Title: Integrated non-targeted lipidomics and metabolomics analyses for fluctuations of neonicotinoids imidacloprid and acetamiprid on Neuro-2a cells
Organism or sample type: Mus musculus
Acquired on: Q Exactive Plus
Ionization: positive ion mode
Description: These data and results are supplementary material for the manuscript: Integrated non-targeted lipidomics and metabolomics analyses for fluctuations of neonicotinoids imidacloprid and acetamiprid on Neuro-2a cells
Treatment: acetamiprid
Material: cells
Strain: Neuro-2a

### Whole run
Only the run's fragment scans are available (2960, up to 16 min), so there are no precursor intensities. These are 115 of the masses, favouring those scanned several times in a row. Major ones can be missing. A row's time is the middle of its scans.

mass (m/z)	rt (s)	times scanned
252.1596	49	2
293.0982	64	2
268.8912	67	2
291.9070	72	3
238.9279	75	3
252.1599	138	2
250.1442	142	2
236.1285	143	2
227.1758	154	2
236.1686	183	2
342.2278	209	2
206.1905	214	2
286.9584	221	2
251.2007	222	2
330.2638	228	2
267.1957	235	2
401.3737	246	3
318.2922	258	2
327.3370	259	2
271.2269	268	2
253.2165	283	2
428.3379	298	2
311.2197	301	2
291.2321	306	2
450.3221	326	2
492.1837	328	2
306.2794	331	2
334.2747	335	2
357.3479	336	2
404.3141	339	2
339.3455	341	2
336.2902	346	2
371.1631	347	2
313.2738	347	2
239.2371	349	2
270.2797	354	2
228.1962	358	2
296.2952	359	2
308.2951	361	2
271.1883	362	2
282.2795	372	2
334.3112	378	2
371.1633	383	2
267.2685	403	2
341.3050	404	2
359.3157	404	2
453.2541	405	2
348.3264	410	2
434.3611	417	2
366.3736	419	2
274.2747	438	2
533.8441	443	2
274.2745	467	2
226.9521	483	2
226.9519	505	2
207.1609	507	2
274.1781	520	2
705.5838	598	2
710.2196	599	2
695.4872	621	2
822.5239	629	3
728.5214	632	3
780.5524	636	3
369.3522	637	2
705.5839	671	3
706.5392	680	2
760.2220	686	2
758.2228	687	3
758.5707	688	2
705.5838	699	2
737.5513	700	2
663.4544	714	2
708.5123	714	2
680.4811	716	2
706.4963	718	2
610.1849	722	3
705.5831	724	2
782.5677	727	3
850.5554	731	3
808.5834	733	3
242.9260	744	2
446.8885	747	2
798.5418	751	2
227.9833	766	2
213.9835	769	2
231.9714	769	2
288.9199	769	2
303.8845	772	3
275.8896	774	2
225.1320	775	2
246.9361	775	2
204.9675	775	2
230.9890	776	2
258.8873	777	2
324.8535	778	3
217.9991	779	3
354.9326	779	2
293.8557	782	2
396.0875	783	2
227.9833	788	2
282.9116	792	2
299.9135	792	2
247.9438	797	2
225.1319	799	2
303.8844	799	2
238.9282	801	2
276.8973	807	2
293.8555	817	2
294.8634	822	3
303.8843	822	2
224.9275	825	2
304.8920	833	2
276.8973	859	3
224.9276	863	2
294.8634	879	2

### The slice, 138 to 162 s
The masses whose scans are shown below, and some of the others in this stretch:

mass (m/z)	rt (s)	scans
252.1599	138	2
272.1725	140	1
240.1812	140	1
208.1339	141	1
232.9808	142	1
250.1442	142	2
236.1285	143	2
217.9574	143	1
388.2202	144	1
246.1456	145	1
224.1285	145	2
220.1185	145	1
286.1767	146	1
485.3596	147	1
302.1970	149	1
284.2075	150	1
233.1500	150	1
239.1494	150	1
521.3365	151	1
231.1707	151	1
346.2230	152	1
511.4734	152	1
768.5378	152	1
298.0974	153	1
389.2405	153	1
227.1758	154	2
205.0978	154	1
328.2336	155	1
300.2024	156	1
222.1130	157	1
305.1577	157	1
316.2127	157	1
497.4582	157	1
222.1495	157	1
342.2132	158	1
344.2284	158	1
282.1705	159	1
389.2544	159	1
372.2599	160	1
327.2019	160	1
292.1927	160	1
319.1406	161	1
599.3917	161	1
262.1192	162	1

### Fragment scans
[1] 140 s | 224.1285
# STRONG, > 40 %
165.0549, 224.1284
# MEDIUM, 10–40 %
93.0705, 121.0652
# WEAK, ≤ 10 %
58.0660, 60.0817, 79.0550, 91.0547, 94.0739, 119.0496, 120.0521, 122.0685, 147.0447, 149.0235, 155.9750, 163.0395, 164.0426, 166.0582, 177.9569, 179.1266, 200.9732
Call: The ion is C12H18NO3+.
Peaks: m/z 224.1284 precursor | m/z 165.0549 C9H9O3+ (loss of C3H9N) | m/z 121.0652 C8H9O+ (loss of C4H9NO2) | m/z 119.0496 C8H7O+ (loss of C4H11NO2) | m/z 93.0705 C7H9+ (loss of C5H9NO3) | m/z 79.0550 C6H7+ (loss of C6H11NO3) | m/z 60.0817 C3H10N+ (loss of C9H8O3) | m/z 58.0660 C3H8N+ (loss of C9H10O3)

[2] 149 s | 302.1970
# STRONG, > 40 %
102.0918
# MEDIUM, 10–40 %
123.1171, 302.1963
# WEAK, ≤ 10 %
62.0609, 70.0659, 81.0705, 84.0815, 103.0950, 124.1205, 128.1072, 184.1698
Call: [M+H]+ of C15H27NO5; best candidate, uncertain: CC1(C)CC(OC(=O)CCC(=O)O)CC(C)(C)N1CCO.
Chance of each structure for C15H27NO5 [M+H]+: CC1(C)CC(OC(=O)CCC(=O)O)CC(C)(C)N1CCO: 66% | CC1(C)CC(O)CC(C)(C)N1CCOC(=O)CCC(=O)O: 5% | CCON1C(C)(C)CC(OC(=O)CCC(=O)O)CC1(C)C: 4% | CC(O)N1C(C)(C)CC(OC(=O)CCC(=O)O)CC1(C)C: 3% | none of these: 22%
Peaks: m/z 302.1963 precursor | m/z 123.1171 C9H15+ (loss of C6H13NO5) | m/z 102.0918 C5H12NO+ | m/z 62.0609 C2H8NO+

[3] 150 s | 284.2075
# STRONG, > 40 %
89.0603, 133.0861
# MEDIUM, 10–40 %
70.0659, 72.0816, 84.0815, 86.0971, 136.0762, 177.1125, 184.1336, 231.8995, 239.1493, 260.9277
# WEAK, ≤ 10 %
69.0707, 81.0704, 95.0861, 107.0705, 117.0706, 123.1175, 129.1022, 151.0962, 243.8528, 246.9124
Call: C12H30NO6+; most likely C12H26O6 as [M+NH4]+. No structure assigned. A better scan would help confirm this.
Chance of each structure for C12H26O6 [M+NH4]+: 3,6,9,12,15-Pentaoxaheptadecan-1-ol, CCOCCOCCOCCOCCOCCO: 49% | none of these: 51%
Peaks: m/z 239.1493 C10H23O6+ (loss of C2H7N) | m/z 184.1336 C10H18NO2+ | m/z 151.0962 C6H15O4+ (loss of C6H15NO2) | m/z 133.0861 C6H13O3+ | m/z 123.1175 C9H15+ | m/z 117.0706 C9H9+ | m/z 107.0705 C4H11O3+ (loss of C8H19NO3) | m/z 95.0861 C7H11+ | m/z 89.0603 C4H9O2+ | m/z 81.0704 C6H9+ | m/z 69.0707 C5H9+

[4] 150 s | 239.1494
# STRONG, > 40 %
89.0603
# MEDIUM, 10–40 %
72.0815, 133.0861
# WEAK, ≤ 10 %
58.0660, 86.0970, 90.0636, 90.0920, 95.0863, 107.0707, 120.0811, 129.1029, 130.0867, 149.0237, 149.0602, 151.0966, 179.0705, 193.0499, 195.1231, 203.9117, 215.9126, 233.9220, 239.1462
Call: [M+H]+ of C10H22O6; best candidate, uncertain: pentaethylene glycol, OCCOCCOCCOCCOCCO. Likely class: Organooxygen compounds.
Chance of each structure for C10H22O6 [M+H]+: pentaethylene glycol, OCCOCCOCCOCCOCCO: 51% | none of these: 49%
Peaks: m/z 195.1231 C8H19O5+ (loss of C2H4O) | m/z 133.0861 C6H13O3+ (loss of C4H10O3) | m/z 107.0707 C4H11O3+ (loss of C6H12O3) | m/z 89.0603 C4H9O2+ (loss of C6H14O4)

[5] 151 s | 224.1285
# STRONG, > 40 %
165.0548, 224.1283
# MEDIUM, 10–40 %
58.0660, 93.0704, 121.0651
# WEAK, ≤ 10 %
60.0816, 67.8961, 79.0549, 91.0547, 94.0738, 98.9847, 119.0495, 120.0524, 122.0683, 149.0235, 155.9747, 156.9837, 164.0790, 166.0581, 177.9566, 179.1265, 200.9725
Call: The ion is C12H18NO3+.
Peaks: m/z 224.1283 precursor | m/z 165.0548 C9H9O3+ (loss of C3H9N) | m/z 121.0651 C8H9O+ (loss of C4H9NO2) | m/z 93.0704 C7H9+ (loss of C5H9NO3) | m/z 79.0549 C6H7+ (loss of C6H11NO3) | m/z 60.0816 C3H10N+ (loss of C9H8O3) | m/z 58.0660 C3H8N+ (loss of C9H10O3)

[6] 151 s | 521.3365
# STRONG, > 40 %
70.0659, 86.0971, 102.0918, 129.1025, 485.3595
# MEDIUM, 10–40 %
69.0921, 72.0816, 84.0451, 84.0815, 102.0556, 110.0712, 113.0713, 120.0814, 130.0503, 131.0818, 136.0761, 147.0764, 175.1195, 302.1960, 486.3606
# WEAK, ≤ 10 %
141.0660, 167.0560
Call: By mass alone: 147.0764 C5H11N2O3+, 141.0660 C6H9N2O2+, 136.0761 C8H10NO+, 131.0818 C5H11N2O2+, 130.0503 C5H8NO3+, 120.0814 C8H10N+, 113.0713 C5H9N2O+, 110.0712 C5H8N3+, 102.0918 C5H12NO+, 102.0556 C4H8NO2+, 86.0971 C5H12N+, 84.0815 C5H10N+, 84.0451 C4H6NO+, 72.0816 C4H10N+, 70.0659 C4H8N+.

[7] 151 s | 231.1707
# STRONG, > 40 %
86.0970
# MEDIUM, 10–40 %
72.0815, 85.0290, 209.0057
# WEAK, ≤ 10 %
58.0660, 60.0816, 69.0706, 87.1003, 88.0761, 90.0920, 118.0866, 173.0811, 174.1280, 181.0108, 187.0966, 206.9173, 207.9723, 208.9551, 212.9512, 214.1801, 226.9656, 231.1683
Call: C11H23N2O3+; most likely C11H22N2O3 as [M+H]+. No structure assigned.
Chance of each structure for C11H22N2O3 [M+H]+: H-Ile-Val-OH, CCC(C)C(N)C(=O)NC(C(=O)O)C(C)C: 11% | Leucylvaline, CC(C)CC(N)C(=O)NC(C(=O)O)C(C)C: 5% | none of these: 84%
Peaks: m/z 86.0970 C5H12N+ (loss of C6H11NO3) | m/z 85.0290 C4H5O2+ (loss of C7H18N2O) | m/z 72.0815 C4H10N+ (loss of C7H13NO3)

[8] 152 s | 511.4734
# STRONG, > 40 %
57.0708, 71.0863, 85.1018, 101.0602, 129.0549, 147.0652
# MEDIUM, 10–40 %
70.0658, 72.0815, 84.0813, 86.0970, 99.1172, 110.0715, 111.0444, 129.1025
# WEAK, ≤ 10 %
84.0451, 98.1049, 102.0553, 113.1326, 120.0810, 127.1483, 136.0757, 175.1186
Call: By mass alone: 127.1483 C9H19+, 120.0810 C8H10N+, 113.1326 C8H17+, 111.0444 C6H7O2+, 110.0715 C5H8N3+, 102.0553 C4H8NO2+, 101.0602 C5H9O2+, 99.1172 C7H15+, 86.0970 C5H12N+, 85.1018 C6H13+, 84.0813 C5H10N+, 84.0451 C4H6NO+, 72.0815 C4H10N+, 71.0863 C5H11+, 70.0658 C4H8N+, 57.0708 C4H9+.

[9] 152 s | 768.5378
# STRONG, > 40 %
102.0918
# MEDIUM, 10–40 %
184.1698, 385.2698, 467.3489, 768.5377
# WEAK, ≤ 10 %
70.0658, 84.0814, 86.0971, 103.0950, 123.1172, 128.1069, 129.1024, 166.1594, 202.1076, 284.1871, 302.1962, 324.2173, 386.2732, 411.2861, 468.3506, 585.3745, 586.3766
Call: By mass alone: 166.1594 C11H20N+, 123.1172 C9H15+, 102.0918 C5H12NO+, 84.0814 C5H10N+.

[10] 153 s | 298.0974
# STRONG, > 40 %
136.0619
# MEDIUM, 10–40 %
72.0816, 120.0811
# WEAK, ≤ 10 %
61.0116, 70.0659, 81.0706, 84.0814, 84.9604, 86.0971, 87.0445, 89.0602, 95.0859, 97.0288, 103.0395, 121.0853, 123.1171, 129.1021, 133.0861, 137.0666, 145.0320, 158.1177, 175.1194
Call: [M+H]+ of C11H15N5O3S; best candidate, uncertain: 5'-methylthioadenosine, CSCC1OC(n2cnc3c(N)ncnc32)C(O)C1O.
Chance of each structure for C11H15N5O3S [M+H]+: 5'-methylthioadenosine, CSCC1OC(n2cnc3c(N)ncnc32)C(O)C1O: 63% | CSCC1OCC(O)(n2cnc3c(N)ncnc32)C1O: 4% | none of these: 33%
Peaks: m/z 136.0619 C5H6N5+ (loss of C6H10O3S) | m/z 120.0811 C8H10N+ (loss of C3H6N4O3S) | m/z 72.0816 C4H10N+

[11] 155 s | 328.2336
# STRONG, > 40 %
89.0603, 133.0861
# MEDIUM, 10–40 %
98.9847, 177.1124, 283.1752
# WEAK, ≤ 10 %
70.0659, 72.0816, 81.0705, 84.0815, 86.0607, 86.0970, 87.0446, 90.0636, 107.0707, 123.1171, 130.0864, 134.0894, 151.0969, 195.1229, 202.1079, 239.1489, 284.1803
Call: Tentative composition C14H34NO7+.
Chance of each structure for C14H30O7 [M+NH4]+: CCOCCOCCOCCOCCOCCOCCO: 51% | none of these: 49%
Peaks: m/z 283.1752 C12H27O7+ (loss of C2H7N) | m/z 239.1489 C10H23O6+ (loss of C4H11NO) | m/z 195.1229 C8H19O5+ (loss of C6H15NO2) | m/z 177.1124 C8H17O4+ | m/z 133.0861 C6H13O3+ | m/z 107.0707 C4H11O3+ | m/z 89.0603 C4H9O2+

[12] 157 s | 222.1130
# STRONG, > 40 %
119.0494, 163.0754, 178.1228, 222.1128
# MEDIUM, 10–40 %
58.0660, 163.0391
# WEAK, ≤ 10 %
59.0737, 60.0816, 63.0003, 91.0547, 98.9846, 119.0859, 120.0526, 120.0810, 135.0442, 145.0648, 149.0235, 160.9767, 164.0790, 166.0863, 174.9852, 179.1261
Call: The ion is C12H16NO3+.
Chance of each structure for C12H16NO3 [M]+: C[N+](C)(C)CC(=O)c1ccc(C(=O)O)cc1 (in silico): 9% | C[N+](C)(C)C(C(=O)O)C(=O)c1ccccc1 (in silico): 7% | none of these: 84%
Peaks: m/z 222.1128 precursor | m/z 178.1228 C11H16NO+ (loss of CO2) | m/z 166.0863 C9H12NO2+ (loss of C3H4O) | m/z 163.0754 C10H11O2+ (loss of C2H5NO) | m/z 163.0391 C9H7O3+ (loss of C3H9N) | m/z 149.0235 C8H5O3+ (loss of C4H11N) | m/z 145.0648 C10H9O+ (loss of C2H7NO2) | m/z 135.0442 C8H7O2+ (loss of C4H9NO) | m/z 120.0810 C8H10N+ (loss of C4H6O3) | m/z 119.0859 C9H11+ (loss of C3H5NO3) | m/z 119.0494 C8H7O+ (loss of C4H9NO2) | m/z 91.0547 C7H7+ (loss of C5H9NO3) | m/z 60.0816 C3H10N+ (loss of C9H6O3) | m/z 58.0660 C3H8N+ (loss of C9H8O3)

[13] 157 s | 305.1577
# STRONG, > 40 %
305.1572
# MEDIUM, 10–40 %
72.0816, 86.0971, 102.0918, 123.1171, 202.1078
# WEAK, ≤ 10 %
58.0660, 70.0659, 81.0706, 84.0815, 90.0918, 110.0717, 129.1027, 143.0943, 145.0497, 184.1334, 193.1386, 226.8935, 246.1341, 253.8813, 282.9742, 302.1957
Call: By mass alone: 129.1027 C6H13N2O+, 123.1171 C9H15+, 110.0717 C5H8N3+, 102.0918 C5H12NO+, 90.0918 C4H12NO+, 86.0971 C5H12N+, 84.0815 C5H10N+, 81.0706 C6H9+, 72.0816 C4H10N+, 70.0659 C4H8N+, 58.0660 C3H8N+.

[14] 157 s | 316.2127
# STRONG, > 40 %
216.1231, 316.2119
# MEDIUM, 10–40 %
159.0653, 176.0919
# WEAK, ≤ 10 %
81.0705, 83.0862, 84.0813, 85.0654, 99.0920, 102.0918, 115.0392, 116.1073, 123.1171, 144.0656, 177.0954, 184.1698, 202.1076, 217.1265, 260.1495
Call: [M+H]+ of C16H29NO5; best candidate, uncertain: COC(=O)CCC(=O)OCCN1C(C)(C)CC(O)CC1(C)C.
Chance of each structure for C16H29NO5 [M+H]+: COC(=O)CCC(=O)OCCN1C(C)(C)CC(O)CC1(C)C: 65% | C=C(CC(=O)OC)OOCCN1C(C)(C)CC(O)CC1(C)C: 6% | COC(=O)CCC(=O)OCCN1C(C)(C)CCC(O)C1(C)C: 3% | none of these: 26%
Peaks: m/z 316.2119 precursor | m/z 216.1231 C10H18NO4+ (loss of C6H12O) | m/z 176.0919 C7H14NO4+ (loss of C9H16O) | m/z 159.0653 C7H11O4+ (loss of C9H19NO) | m/z 123.1171 C9H15+ (loss of C7H15NO5)

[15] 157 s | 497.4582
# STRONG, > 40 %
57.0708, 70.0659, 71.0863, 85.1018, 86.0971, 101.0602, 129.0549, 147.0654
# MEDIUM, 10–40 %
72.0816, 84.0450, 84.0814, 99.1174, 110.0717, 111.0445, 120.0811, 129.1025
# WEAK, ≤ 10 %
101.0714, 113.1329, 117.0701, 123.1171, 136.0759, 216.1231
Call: By mass alone: 123.1171 C9H15+, 120.0811 C8H10N+, 117.0701 C9H9+, 113.1329 C8H17+, 111.0445 C6H7O2+, 110.0717 C5H8N3+, 101.0714 C4H9N2O+, 101.0602 C5H9O2+, 99.1174 C7H15+, 86.0971 C5H12N+, 85.1018 C6H13+, 84.0814 C5H10N+, 84.0450 C4H6NO+, 72.0816 C4H10N+, 71.0863 C5H11+, 70.0659 C4H8N+, 57.0708 C4H9+.

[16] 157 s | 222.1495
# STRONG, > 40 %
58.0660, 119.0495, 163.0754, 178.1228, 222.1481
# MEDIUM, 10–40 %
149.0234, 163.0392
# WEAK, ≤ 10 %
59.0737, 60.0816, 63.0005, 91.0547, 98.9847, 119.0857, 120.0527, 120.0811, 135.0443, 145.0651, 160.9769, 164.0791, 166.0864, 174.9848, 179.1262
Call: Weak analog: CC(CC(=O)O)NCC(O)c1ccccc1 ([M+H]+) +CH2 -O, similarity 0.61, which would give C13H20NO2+. Tentative formulas, best first: C13H20NO2+ 0.90. If C13H20NO2+: peaks explained: 178.1228 C11H16NO+, 163.0754 C10H11O2+, 145.0651 C10H9O+, 135.0443 C8H7O2+, 120.0811 C8H10N+, 119.0495 C8H7O+, 91.0547 C7H7+, 60.0816 C3H10N+, 58.0660 C3H8N+. Precursor loses C3H9N to 163.0754.

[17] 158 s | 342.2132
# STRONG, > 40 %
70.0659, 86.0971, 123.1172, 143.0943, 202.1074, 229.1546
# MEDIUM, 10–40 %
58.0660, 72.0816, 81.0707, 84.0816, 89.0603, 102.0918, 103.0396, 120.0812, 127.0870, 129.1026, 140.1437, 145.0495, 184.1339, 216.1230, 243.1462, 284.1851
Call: Tentative formulas, best first: C14H32NO8+ 0.31; C15H28N5O4+ 0.10. By mass alone: 140.1437 C9H18N+, 129.1026 C6H13N2O+, 127.0870 C6H11N2O+, 123.1172 C9H15+, 120.0812 C8H10N+, 103.0396 C4H7O3+, 102.0918 C5H12NO+, 89.0603 C4H9O2+, 86.0971 C5H12N+, 84.0816 C5H10N+, 81.0707 C6H9+, 72.0816 C4H10N+, 70.0659 C4H8N+, 58.0660 C3H8N+.

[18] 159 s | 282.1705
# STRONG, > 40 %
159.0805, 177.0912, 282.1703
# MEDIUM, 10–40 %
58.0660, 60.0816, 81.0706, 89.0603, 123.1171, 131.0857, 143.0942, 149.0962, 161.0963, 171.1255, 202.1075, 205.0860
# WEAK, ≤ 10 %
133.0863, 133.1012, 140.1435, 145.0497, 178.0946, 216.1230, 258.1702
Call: Tentative composition C15H24NO4+.
Peaks: m/z 282.1703 precursor | m/z 216.1230 C10H18NO4+ (loss of C5H6) | m/z 205.0860 C12H13O3+ | m/z 202.1075 C9H16NO4+ (loss of C6H8) | m/z 177.0912 C11H13O2+ (loss of C4H11NO2) | m/z 161.0963 C11H13O+ (loss of C4H11NO3) | m/z 149.0962 C10H13O+ (loss of C5H11NO3) | m/z 145.0497 C6H9O4+ (loss of C9H15N) | m/z 133.1012 C10H13+ (loss of C5H11NO4) | m/z 131.0857 C10H11+ (loss of C5H13NO4) | m/z 123.1171 C9H15+ (loss of C6H9NO4) | m/z 81.0706 C6H9+

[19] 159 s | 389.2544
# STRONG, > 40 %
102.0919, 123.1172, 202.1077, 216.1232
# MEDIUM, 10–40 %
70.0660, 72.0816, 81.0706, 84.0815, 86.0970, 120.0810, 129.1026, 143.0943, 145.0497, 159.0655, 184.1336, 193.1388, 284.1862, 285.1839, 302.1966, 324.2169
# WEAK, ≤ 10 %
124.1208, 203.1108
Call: By mass alone: 129.1026 C6H13N2O+, 123.1172 C9H15+, 120.0810 C8H10N+, 102.0919 C5H12NO+, 86.0970 C5H12N+, 84.0815 C5H10N+, 81.0706 C6H9+, 72.0816 C4H10N+, 70.0660 C4H8N+.

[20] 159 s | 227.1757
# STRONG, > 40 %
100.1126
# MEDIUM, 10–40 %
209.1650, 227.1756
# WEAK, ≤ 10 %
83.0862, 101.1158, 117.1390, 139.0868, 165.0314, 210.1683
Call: The ion is C12H23N2O2+.
Peaks: m/z 227.1756 precursor | m/z 209.1650 C12H21N2O+ (loss of H2O) | m/z 100.1126 C6H14N+ (loss of C6H9NO2)

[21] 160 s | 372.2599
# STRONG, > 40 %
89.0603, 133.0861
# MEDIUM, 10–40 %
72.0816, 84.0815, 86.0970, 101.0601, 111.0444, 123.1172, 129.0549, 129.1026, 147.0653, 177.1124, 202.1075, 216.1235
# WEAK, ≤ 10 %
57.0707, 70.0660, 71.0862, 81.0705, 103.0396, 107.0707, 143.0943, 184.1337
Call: The ion is C16H38NO8+. Likely class: Organooxygen compounds. A better scan would help confirm this.
Peaks: m/z 202.1075 C9H16NO4+ | m/z 184.1337 C10H18NO2+ | m/z 177.1124 C8H17O4+ | m/z 147.0653 C6H11O4+ | m/z 133.0861 C6H13O3+ | m/z 129.0549 C6H9O3+ | m/z 123.1172 C9H15+ | m/z 111.0444 C6H7O2+ | m/z 107.0707 C4H11O3+ | m/z 103.0396 C4H7O3+ | m/z 101.0601 C5H9O2+ | m/z 89.0603 C4H9O2+ | m/z 81.0705 C6H9+ | m/z 71.0862 C5H11+ | m/z 57.0707 C4H9+

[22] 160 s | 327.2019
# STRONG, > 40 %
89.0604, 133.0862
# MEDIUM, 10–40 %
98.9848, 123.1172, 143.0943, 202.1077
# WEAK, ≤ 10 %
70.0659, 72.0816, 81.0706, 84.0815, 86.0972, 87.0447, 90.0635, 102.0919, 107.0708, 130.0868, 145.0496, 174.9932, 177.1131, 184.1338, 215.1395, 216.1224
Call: [M+H]+ of C14H30O8, probably heptaethylene glycol, OCCOCCOCCOCCOCCOCCOCCO.
Chance of each structure for C14H30O8 [M+H]+: heptaethylene glycol, OCCOCCOCCOCCOCCOCCOCCO: 90% | none of these: 10%
Peaks: m/z 145.0496 C6H9O4+ | m/z 133.0862 C6H13O3+ from *CCOCCOCCO | m/z 123.1172 C9H15+ | m/z 107.0708 C4H11O3+ from *OCCOCCO | m/z 89.0604 C4H9O2+ from *CCOCCO | m/z 81.0706 C6H9+

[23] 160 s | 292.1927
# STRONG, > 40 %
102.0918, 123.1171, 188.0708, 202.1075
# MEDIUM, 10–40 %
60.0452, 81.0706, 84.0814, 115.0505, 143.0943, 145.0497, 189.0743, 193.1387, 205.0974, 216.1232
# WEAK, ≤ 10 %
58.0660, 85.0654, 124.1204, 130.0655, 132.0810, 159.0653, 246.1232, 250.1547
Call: By mass alone: 132.0810 C9H10N+, 130.0655 C9H8N+, 123.1171 C9H15+, 102.0918 C5H12NO+, 85.0654 C5H9O+, 84.0814 C5H10N+, 81.0706 C6H9+, 60.0452 C2H6NO+, 58.0660 C3H8N+.

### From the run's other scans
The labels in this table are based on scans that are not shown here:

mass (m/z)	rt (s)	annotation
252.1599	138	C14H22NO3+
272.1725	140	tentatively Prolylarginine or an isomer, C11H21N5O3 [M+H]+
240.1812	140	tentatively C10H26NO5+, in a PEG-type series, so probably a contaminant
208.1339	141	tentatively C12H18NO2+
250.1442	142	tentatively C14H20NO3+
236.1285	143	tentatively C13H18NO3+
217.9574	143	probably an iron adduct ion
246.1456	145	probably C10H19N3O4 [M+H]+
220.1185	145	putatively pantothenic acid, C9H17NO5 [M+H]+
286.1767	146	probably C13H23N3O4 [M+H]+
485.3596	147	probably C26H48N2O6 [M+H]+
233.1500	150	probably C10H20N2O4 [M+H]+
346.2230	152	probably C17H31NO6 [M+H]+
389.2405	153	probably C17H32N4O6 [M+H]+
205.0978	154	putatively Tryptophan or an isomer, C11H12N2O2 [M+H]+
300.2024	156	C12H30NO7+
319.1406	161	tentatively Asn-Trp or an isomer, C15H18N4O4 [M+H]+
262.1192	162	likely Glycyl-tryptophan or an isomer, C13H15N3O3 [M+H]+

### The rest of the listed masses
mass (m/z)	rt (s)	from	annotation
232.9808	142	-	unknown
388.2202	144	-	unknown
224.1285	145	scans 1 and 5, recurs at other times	C12H18NO3+ (perhaps background, or a peak's tail)
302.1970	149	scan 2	tentatively CC1(C)CC(OC(=O)CCC(=O)O)CC(C)(C)N1CCO, C15H27NO5 [M+H]+, usually a lab contaminant
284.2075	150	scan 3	probably C12H26O6 [M+NH4]+, in a PEG-type series, so probably a contaminant
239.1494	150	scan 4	tentatively pentaethylene glycol, C10H22O6 [M+H]+, usually a lab contaminant
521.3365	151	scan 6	unknown
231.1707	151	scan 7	probably C11H22N2O3 [M+H]+
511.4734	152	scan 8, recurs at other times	unknown (perhaps background, or a peak's tail)
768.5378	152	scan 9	unknown
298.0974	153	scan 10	tentatively 5'-methylthioadenosine, C11H15N5O3S [M+H]+
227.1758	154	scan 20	C12H23N2O2+
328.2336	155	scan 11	tentatively C14H34NO7+, in a PEG-type series, so probably a contaminant
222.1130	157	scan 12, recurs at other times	C12H16NO3+ (perhaps background, or a peak's tail)
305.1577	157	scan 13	unknown
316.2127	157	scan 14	tentatively COC(=O)CCC(=O)OCCN1C(C)(C)CC(O)CC1(C)C, C16H29NO5 [M+H]+, usually a lab contaminant
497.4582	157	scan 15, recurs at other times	unknown (perhaps background, or a peak's tail)
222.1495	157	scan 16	unknown
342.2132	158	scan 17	unknown
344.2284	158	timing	probably [M+NH4]+ of the molecule that gives 327.2019 (likely heptaethylene glycol), usually a lab contaminant
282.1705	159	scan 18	tentatively C15H24NO4+
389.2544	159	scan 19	unknown
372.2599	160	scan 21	probably C16H38NO8+, in a PEG-type series, so probably a contaminant
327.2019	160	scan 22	likely heptaethylene glycol, C14H30O8 [M+H]+, usually a lab contaminant
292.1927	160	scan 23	unknown
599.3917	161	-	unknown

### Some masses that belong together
- At 160 s, 2 masses probably come from one molecule, likely heptaethylene glycol (C14H30O8), usually a lab contaminant: 327.2019 [M+H]+ and 344.2284 [M+NH4]+.